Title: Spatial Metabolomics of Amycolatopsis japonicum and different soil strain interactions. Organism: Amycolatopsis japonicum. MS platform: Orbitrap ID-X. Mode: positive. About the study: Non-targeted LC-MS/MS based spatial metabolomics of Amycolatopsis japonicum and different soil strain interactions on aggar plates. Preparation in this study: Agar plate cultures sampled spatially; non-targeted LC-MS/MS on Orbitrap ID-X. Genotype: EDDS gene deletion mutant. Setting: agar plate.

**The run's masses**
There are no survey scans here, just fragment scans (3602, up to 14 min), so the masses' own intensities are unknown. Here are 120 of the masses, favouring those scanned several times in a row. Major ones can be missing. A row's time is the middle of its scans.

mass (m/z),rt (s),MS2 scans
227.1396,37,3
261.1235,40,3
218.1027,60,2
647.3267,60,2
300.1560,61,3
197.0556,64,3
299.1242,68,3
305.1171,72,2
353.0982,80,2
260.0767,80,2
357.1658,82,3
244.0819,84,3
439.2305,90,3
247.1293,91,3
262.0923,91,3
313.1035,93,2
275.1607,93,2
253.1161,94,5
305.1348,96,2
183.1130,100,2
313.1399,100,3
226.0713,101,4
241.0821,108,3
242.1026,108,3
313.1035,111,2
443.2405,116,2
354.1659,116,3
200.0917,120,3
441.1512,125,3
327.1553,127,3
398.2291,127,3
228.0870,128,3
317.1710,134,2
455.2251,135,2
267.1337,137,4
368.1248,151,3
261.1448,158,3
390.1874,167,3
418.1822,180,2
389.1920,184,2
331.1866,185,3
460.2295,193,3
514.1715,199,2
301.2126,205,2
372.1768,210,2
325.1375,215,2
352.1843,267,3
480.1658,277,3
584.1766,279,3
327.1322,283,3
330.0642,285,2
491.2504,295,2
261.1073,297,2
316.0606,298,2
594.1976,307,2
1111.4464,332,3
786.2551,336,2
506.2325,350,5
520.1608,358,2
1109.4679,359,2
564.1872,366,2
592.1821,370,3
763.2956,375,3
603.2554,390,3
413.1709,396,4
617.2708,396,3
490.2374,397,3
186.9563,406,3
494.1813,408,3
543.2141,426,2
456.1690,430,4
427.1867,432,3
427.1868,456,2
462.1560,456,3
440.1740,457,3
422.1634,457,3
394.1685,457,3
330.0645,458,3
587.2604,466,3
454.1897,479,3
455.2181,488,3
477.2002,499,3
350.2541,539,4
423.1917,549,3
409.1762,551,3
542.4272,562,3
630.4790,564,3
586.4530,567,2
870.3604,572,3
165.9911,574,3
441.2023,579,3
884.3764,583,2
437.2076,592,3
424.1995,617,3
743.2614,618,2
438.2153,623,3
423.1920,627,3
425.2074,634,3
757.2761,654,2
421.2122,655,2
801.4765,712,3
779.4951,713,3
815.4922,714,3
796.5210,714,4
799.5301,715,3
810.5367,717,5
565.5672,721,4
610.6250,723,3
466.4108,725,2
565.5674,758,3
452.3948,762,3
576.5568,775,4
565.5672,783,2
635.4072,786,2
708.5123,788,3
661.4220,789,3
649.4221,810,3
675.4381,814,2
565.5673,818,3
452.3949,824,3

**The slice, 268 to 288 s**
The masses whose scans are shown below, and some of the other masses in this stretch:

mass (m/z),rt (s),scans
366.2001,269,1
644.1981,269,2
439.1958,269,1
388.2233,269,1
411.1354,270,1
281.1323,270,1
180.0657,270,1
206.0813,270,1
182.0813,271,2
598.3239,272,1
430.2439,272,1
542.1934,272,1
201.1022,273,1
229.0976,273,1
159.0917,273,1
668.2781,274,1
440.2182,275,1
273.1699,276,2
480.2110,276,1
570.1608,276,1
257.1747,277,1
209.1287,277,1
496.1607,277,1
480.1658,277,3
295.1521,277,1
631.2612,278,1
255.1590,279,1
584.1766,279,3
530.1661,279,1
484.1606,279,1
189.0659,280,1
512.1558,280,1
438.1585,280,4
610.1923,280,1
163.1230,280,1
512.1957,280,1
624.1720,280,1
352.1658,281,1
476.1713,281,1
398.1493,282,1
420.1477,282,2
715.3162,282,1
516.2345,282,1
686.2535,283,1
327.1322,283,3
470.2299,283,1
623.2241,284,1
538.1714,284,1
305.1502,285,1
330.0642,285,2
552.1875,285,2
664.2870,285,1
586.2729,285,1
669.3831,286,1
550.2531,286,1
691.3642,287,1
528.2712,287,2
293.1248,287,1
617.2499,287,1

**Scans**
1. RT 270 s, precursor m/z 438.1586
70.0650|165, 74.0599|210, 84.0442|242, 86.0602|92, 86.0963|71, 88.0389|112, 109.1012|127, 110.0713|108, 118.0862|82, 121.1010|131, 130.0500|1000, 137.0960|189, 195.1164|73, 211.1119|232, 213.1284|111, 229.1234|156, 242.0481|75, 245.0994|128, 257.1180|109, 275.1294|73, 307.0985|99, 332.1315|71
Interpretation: C21H28NO7S+; most likely C21H27NO7S as [M+H]+. No structure assigned. Confidence 0.80.
Peak assignments: 70.0650: C4H8N+ | 74.0599: C3H8NO+ | 84.0442: C4H6NO+ | 86.0602: C4H8NO+ | 86.0963: C5H12N+ | 88.0389: C3H6NO2+ | 109.1012: C8H13+ | 118.0862: C5H12NO2+ | 121.1010: C9H13+ | 130.0500: C5H8NO3+ | 137.0960: C9H13O+ | 195.1164: C15H15+ | 211.1119: C15H15O+ | 242.0481: C10H12NO4S+ | 245.0994: C15H17OS+ | 257.1180: C16H17O3+ | 332.1315: C18H22NO3S+

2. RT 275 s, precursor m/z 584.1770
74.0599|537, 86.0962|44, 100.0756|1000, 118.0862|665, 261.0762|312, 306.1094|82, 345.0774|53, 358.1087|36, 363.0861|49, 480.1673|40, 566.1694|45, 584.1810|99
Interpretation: Small ions: 118.0862 C5H12NO2+, 100.0756 C5H10NO+, 74.0599 C3H8NO+.

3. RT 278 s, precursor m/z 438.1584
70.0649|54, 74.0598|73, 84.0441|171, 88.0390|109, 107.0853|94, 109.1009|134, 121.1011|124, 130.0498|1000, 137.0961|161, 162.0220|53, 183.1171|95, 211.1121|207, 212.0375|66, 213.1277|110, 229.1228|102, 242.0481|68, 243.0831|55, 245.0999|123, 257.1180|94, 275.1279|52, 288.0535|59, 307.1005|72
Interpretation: C21H28NO7S+; most likely C21H27NO7S as [M+H]+. No structure assigned. Confidence 0.82.
Peak assignments: 70.0649: C4H8N+ | 74.0598: C3H8NO+ | 84.0441: C4H6NO+ | 88.0390: C3H6NO2+ | 107.0853: C8H11+ | 109.1009: C8H13+ | 121.1011: C9H13+ | 130.0498: C5H8NO3+ | 137.0961: C9H13O+ | 162.0220: C5H8NO3S+ | 183.1171: C14H15+ | 211.1121: C15H15O+ | 212.0375: C9H10NO3S+ | 213.1277: C15H17O+ | 229.1228: C15H17O2+ | 242.0481: C10H12NO4S+ | 243.0831: C15H15OS+ | 245.0999: C15H17OS+ | 257.1180: C16H17O3+ | 275.1279: C16H19O4+ | 288.0535: C11H14NO6S+ | 307.1005: C16H19O4S+

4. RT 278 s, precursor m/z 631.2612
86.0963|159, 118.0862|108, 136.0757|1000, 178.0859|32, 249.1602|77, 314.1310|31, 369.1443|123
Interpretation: Small ions: 136.0757 C8H10NO+, 118.0862 C5H12NO2+, 86.0963 C5H12N+. Possible markers: 136.0757 (tyrosine immonium), 86.0963 (leucine or isoleucine immonium). Candidate ion formulas, none certain: C30H39N4O11+ 0.08.

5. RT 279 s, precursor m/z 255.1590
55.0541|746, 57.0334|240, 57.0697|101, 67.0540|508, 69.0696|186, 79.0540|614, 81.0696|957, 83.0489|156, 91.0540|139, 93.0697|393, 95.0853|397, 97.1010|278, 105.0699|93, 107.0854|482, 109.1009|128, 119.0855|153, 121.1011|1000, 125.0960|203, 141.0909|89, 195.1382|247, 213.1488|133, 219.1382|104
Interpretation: The ion is C14H23O4+. Confidence 0.99.
Peak assignments: 55.0541: C4H7+ | 57.0334: C3H5O+ | 57.0697: C4H9+ | 67.0540: C5H7+ | 69.0696: C5H9+ | 79.0540: C6H7+ | 81.0696: C6H9+ | 83.0489: C5H7O+ | 91.0540: C7H7+ | 93.0697: C7H9+ | 95.0853: C7H11+ | 97.1010: C7H13+ | 105.0699: C8H9+ | 107.0854: C8H11+ | 109.1009: C8H13+ | 119.0855: C9H11+ | 121.1011: C9H13+ | 125.0960: C8H13O+ | 141.0909: C8H13O2+ | 195.1382: C12H19O2+ (loss of C2H4O2) | 213.1488: C12H21O3+ (loss of C2H2O) | 219.1382: C14H19O2+ (loss of 2 H2O)

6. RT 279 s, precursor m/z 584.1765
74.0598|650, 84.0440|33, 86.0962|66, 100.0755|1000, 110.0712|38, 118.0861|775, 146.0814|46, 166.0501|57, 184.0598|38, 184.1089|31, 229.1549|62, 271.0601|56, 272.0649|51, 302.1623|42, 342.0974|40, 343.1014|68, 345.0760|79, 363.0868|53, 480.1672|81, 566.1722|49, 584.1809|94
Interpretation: Small ions: 118.0861 C5H12NO2+, 100.0755 C5H10NO+, 86.0962 C5H12N+, 74.0598 C3H8NO+.

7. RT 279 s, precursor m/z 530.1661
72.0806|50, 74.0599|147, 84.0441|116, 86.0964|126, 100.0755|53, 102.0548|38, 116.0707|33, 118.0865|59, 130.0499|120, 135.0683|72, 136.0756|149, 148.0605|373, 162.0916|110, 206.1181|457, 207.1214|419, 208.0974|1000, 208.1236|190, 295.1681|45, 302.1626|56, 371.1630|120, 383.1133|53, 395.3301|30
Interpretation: Small ions: 148.0605 C5H10NO4+, 136.0756 C8H10NO+, 130.0499 C5H8NO3+, 118.0865 C5H12NO2+, 100.0755 C5H10NO+, 86.0964 C5H12N+, 84.0441 C4H6NO+, 74.0599 C3H8NO+, 72.0806 C4H10N+.

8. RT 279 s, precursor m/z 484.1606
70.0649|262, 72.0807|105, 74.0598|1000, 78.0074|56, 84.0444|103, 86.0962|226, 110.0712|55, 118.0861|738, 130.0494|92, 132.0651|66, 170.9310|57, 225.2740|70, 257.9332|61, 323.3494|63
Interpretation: Candidate ion formulas, none certain: C25H26NO9+ 0.87. If C25H26NO9+: fragment formulas: 132.0651 C5H10NO3+, 130.0494 C5H8NO3+, 118.0861 C5H12NO2+, 86.0962 C5H12N+, 84.0444 C4H6NO+, 74.0598 C3H8NO+, 72.0807 C4H10N+, 70.0649 C4H8N+.

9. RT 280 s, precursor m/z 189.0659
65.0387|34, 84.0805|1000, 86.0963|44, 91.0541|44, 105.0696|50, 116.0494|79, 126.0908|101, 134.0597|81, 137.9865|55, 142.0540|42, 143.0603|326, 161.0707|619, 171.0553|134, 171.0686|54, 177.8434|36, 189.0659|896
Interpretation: C10H9N2O2+; most likely C10H8N2O2 as [M+H]+. No structure assigned.

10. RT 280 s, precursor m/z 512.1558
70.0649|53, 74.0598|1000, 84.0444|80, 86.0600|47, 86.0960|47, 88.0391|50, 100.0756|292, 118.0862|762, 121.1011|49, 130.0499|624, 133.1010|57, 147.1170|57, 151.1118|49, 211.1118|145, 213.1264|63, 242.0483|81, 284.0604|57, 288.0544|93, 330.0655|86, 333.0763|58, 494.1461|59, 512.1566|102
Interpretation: Small ions: 147.1170 C11H15+, 133.1010 C10H13+, 130.0499 C5H8NO3+, 118.0862 C5H12NO2+, 100.0756 C5H10NO+, 88.0391 C3H6NO2+, 84.0444 C4H6NO+, 74.0598 C3H8NO+, 70.0649 C4H8N+.

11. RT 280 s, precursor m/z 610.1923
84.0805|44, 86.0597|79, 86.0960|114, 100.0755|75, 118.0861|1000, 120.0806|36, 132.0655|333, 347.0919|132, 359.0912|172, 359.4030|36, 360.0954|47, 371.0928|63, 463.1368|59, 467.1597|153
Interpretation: Small ions: 132.0655 C5H10NO3+, 118.0861 C5H12NO2+, 100.0755 C5H10NO+, 86.0960 C5H12N+, 86.0597 C4H8NO+.

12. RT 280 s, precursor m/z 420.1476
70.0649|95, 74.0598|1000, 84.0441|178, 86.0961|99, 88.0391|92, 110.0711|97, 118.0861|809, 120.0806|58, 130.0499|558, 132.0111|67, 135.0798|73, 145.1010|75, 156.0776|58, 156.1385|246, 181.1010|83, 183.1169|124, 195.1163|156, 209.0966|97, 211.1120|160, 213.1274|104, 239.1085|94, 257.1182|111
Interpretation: Ion formula probably C21H26NO6S+. This scan alone may not settle the call. Confidence 0.77.
Peak assignments: 70.0649: C4H8N+ | 74.0598: C3H8NO+ | 84.0441: C4H6NO+ | 86.0961: C5H12N+ | 88.0391: C3H6NO2+ | 118.0861: C5H12NO2+ | 120.0806: C8H10N+ | 130.0499: C5H8NO3+ | 132.0111: C4H6NO2S+ | 135.0798: C9H11O+ | 145.1010: C11H13+ | 156.1385: C9H18NO+ | 181.1010: C14H13+ | 183.1169: C14H15+ | 195.1163: C15H15+ | 209.0966: C15H13O+ | 211.1120: C15H15O+ | 213.1274: C15H17O+

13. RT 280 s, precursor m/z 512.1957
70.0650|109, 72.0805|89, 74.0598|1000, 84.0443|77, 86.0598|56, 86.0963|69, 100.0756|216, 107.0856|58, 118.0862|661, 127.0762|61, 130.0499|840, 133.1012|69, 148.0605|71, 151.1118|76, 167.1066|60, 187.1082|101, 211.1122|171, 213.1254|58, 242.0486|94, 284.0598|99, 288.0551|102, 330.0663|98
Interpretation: C24H34NO9S+; most likely C24H33NO9S as [M+H]+. No structure assigned. Confidence 0.80.
Peak assignments: 70.0650: C4H8N+ | 72.0805: C4H10N+ | 74.0598: C3H8NO+ | 84.0443: C4H6NO+ | 86.0598: C4H8NO+ | 86.0963: C5H12N+ | 100.0756: C5H10NO+ | 107.0856: C8H11+ | 118.0862: C5H12NO2+ | 127.0762: C7H11O2+ | 130.0499: C5H8NO3+ | 133.1012: C10H13+ | 148.0605: C5H10NO4+ | 151.1118: C10H15O+ | 167.1066: C10H15O2+ | 211.1122: C15H15O+ | 242.0486: C10H12NO4S+

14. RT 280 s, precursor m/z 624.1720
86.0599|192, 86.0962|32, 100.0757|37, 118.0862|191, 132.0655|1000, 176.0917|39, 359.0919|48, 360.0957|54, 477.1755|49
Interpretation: Small ions: 132.0655 C5H10NO3+, 118.0862 C5H12NO2+, 86.0599 C4H8NO+.

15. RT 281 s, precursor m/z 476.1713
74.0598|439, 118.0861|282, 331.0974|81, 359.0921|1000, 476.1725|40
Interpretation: Ion formula probably C27H26NO7+. Confidence 0.68.
Peak assignments: 74.0598: C3H8NO+ | 118.0861: C5H12NO2+ | 331.0974: C21H15O4+ | 359.0921: C22H15O5+ | 476.1725: C27H26NO7+ precursor
Candidates for C27H25NO7 [M+H]+, with the chance of each: CNC1CC(c2c(O)c3c(c4c(O)cc(C)cc24)C(=O)c2cccc(C=O)c2C3=O)OC(C)C1O (in silico), p=12% | CNC1C(O)C(C)OC(c2cccc3c(O)c4c(=O)oc5ccc(C)c6c5c4c(c23)CC6=O)C1O (in silico), p=3% | something else, p=85%

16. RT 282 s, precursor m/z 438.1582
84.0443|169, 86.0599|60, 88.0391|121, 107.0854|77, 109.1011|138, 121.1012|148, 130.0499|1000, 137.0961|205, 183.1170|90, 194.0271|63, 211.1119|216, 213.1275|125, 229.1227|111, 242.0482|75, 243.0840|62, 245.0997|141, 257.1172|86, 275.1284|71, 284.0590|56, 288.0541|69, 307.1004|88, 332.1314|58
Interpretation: C21H28NO7S+; most likely C21H27NO7S as [M+H]+. No structure assigned. Confidence 0.81.
Peak assignments: 84.0443: C4H6NO+ | 86.0599: C4H8NO+ | 88.0391: C3H6NO2+ | 107.0854: C8H11+ | 109.1011: C8H13+ | 121.1012: C9H13+ | 130.0499: C5H8NO3+ | 137.0961: C9H13O+ | 183.1170: C14H15+ | 194.0271: C9H8NO2S+ | 211.1119: C15H15O+ | 213.1275: C15H17O+ | 229.1227: C15H17O2+ | 242.0482: C10H12NO4S+ | 243.0840: C15H15OS+ | 245.0997: C15H17OS+ | 257.1172: C16H17O3+ | 275.1284: C16H19O4+ | 284.0590: C12H14NO5S+ | 288.0541: C11H14NO6S+ | 307.1004: C16H19O4S+ | 332.1314: C18H22NO3S+

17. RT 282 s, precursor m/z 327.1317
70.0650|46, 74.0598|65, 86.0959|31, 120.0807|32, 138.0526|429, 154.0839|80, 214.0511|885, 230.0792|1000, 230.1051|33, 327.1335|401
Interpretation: C16H20N2NaO4+; most likely C16H20N2O4 as [M+Na]+. No structure assigned. Confidence 0.96. Likely class: Carboxylic acids and derivatives.
Peak assignments: 70.0650: C4H8N+ | 74.0598: C3H8NO+ | 138.0526: C5H9NNaO2+ | 154.0839: C6H13NNaO2+ | 230.0792: C11H13NNaO3+ (loss of C5H7NO) | 327.1335: C16H20N2NaO4+ precursor
Candidates for C16H20N2O4 [M+Na]+, with the chance of each: CC(=O)NC(Cc1ccccc1)C(=O)N1CCCC1C(=O)O, p=21% | something else, p=79%

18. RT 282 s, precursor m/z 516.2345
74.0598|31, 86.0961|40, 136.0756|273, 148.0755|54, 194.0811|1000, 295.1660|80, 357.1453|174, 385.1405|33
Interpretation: C26H34N3O8+; most likely C26H33N3O8 as [M+H]+. No structure assigned. Confidence 0.99.
Peak assignments: 86.0961: C5H12N+ | 136.0756: C8H10NO+ | 148.0755: C9H10NO+ | 194.0811: C10H12NO3+ | 295.1660: C15H23N2O4+ | 357.1453: C19H21N2O5+

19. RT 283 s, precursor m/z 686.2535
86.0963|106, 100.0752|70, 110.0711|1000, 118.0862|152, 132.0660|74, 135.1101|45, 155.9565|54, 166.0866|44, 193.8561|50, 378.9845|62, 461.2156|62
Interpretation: Small ions: 132.0660 C5H10NO3+, 118.0862 C5H12NO2+, 110.0711 C5H8N3+, 100.0752 C5H10NO+, 86.0963 C5H12N+. Possible markers: 110.0711 (histidine immonium).

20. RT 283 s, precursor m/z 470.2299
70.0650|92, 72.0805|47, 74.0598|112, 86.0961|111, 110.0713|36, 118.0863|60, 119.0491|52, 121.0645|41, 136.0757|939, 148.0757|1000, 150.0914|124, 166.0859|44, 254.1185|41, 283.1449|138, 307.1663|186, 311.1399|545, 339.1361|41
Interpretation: Small ions: 150.0914 C9H12NO+, 136.0757 C8H10NO+, 118.0863 C5H12NO2+, 86.0961 C5H12N+, 74.0598 C3H8NO+, 70.0650 C4H8N+. Possible markers: 136.0757 (tyrosine immonium).

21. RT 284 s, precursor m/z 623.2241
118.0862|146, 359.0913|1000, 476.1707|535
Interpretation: Small ions: 118.0862 C5H12NO2+. Candidate ion formulas, none certain: C32H35N2O11+ 0.27.

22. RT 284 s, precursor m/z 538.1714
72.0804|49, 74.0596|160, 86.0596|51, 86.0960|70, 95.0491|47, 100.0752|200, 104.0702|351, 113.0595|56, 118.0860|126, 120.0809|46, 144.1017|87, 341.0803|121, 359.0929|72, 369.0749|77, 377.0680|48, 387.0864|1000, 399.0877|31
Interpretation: Small ions: 144.1017 C7H14NO2+, 118.0860 C5H12NO2+, 113.0595 C6H9O2+, 104.0702 C4H10NO2+, 100.0752 C5H10NO+, 86.0960 C5H12N+, 86.0596 C4H8NO+, 74.0596 C3H8NO+.

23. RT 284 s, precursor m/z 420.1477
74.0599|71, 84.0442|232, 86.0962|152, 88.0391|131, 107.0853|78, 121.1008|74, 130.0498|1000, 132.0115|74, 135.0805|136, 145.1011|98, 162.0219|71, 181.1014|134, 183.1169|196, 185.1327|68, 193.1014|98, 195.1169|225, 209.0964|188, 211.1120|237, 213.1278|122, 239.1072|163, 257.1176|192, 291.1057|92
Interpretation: C21H26NO6S+; most likely C21H25NO6S as [M+H]+. No structure assigned. Confidence 0.70.
Peak assignments: 74.0599: C3H8NO+ | 84.0442: C4H6NO+ | 86.0962: C5H12N+ | 88.0391: C3H6NO2+ | 107.0853: C8H11+ | 121.1008: C9H13+ | 130.0498: C5H8NO3+ | 132.0115: C4H6NO2S+ | 135.0805: C9H11O+ | 145.1011: C11H13+ | 162.0219: C5H8NO3S+ | 181.1014: C14H13+ | 183.1169: C14H15+ | 185.1327: C14H17+ | 193.1014: C15H13+ | 195.1169: C15H15+ | 209.0964: C15H13O+ | 211.1120: C15H15O+ | 213.1278: C15H17O+ | 239.1072: C16H15O2+ | 257.1176: C16H17O3+ | 291.1057: C16H19O3S+

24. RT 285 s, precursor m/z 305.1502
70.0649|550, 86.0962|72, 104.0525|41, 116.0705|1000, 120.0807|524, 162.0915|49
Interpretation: Comes out with scan 17, and together they fit one molecule, C16H20N2O4, as [M+Na]+ there and [M+H]+ here. [M+H]+ of C16H20N2O4; probably CC(=O)NC(Cc1ccccc1)C(=O)N1CCCC1C(=O)O or a near isomer. Confidence 0.75. Likely class: Carboxylic acids and derivatives.
Peak assignments: 70.0649: C4H8N+ | 86.0962: C5H12N+ | 116.0705: C5H10NO2+ | 120.0807: C8H10N+ | 162.0915: C10H12NO+

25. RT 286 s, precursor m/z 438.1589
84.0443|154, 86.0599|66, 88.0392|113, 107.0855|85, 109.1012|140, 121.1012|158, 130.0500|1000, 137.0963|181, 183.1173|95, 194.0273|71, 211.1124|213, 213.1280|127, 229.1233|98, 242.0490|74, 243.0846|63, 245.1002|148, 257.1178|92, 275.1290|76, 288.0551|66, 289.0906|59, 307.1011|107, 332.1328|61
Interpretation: C21H28NO7S+; most likely C21H27NO7S as [M+H]+. No structure assigned. Confidence 0.81.
Peak assignments: 84.0443: C4H6NO+ | 86.0599: C4H8NO+ | 88.0392: C3H6NO2+ | 107.0855: C8H11+ | 109.1012: C8H13+ | 121.1012: C9H13+ | 130.0500: C5H8NO3+ | 137.0963: C9H13O+ | 183.1173: C14H15+ | 194.0273: C9H8NO2S+ | 211.1124: C15H15O+ | 213.1280: C15H17O+ | 242.0490: C10H12NO4S+ | 243.0846: C15H15OS+ | 245.1002: C15H17OS+ | 257.1178: C16H17O3+

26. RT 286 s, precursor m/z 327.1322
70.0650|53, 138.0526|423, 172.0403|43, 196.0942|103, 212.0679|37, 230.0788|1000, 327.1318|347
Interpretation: Comes out with scan 24, and the two masses fit one molecule, C16H20N2O4, as [M+H]+ there and [M+Na]+ here. [M+Na]+ of C16H20N2O4; probably CC(=O)NC(Cc1ccccc1)C(=O)N1CCCC1C(=O)O or a near isomer. Confidence 0.72.
Peak assignments: 70.0650: C4H8N+ | 138.0526: C5H9NNaO2+ | 196.0942: C8H15NNaO3+ | 230.0788: C11H13NNaO3+ (loss of C5H7NO) | 327.1318: C16H20N2NaO4+ precursor

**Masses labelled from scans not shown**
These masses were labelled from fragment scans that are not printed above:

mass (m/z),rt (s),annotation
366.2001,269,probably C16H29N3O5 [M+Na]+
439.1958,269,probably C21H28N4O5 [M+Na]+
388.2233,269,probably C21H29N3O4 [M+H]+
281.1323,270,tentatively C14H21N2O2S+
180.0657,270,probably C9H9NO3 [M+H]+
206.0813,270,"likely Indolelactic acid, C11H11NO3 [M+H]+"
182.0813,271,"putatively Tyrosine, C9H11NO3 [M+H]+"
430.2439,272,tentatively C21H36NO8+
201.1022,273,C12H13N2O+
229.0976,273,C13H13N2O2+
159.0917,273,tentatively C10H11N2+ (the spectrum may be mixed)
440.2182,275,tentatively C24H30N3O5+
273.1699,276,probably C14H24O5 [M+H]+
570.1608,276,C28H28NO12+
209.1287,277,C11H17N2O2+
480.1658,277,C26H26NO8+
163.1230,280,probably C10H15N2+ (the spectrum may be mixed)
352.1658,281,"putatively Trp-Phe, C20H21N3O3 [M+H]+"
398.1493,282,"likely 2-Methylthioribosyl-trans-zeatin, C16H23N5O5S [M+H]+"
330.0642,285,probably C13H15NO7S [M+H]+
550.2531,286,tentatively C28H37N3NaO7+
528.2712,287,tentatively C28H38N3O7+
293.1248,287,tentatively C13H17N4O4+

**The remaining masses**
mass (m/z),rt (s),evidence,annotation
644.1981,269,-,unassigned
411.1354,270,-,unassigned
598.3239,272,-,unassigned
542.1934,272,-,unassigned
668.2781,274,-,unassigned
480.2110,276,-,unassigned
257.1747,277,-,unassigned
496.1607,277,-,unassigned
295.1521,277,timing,probably [M+Na]+ of the molecule that gives 273.1699 (C14H24O5)
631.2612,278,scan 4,unassigned
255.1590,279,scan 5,C14H23O4+
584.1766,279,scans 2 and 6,unassigned
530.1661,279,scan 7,unassigned
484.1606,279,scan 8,unassigned
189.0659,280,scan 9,probably C10H8N2O2 [M+H]+
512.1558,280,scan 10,unassigned
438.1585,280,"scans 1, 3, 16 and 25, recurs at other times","probably C21H27NO7S [M+H]+ (perhaps background, or a peak's tail)"
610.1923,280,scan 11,unassigned
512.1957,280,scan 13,probably C24H33NO9S [M+H]+
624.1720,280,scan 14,unassigned
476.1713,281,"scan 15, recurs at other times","tentatively C27H26NO7+ (perhaps background, or a peak's tail)"
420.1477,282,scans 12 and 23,probably C21H25NO6S [M+H]+
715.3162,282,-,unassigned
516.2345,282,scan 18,probably C26H33N3O8 [M+H]+
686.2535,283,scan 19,unassigned
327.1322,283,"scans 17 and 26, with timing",probably [M+Na]+ of the molecule that gives 305.1502 (likely CC(=O)NC(Cc1ccccc1)C(=O)N1CCCC1C(=O)O or an isomer)
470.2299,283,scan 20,unassigned
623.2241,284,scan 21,unassigned
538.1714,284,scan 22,unassigned
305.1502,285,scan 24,"likely CC(=O)NC(Cc1ccccc1)C(=O)N1CCCC1C(=O)O or an isomer, C16H20N2O4 [M+H]+"
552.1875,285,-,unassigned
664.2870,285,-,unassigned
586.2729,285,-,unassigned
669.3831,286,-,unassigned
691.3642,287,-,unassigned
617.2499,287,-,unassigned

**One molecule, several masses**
- At 276 s, 2 masses probably come from one molecule, C14H24O5: 273.1699 [M+H]+ and 295.1521 [M+Na]+.
- At 285 s, 2 masses probably come from one molecule, likely CC(=O)NC(Cc1ccccc1)C(=O)N1CCCC1C(=O)O or an isomer (C16H20N2O4): 305.1502 [M+H]+ and 327.1322 [M+Na]+.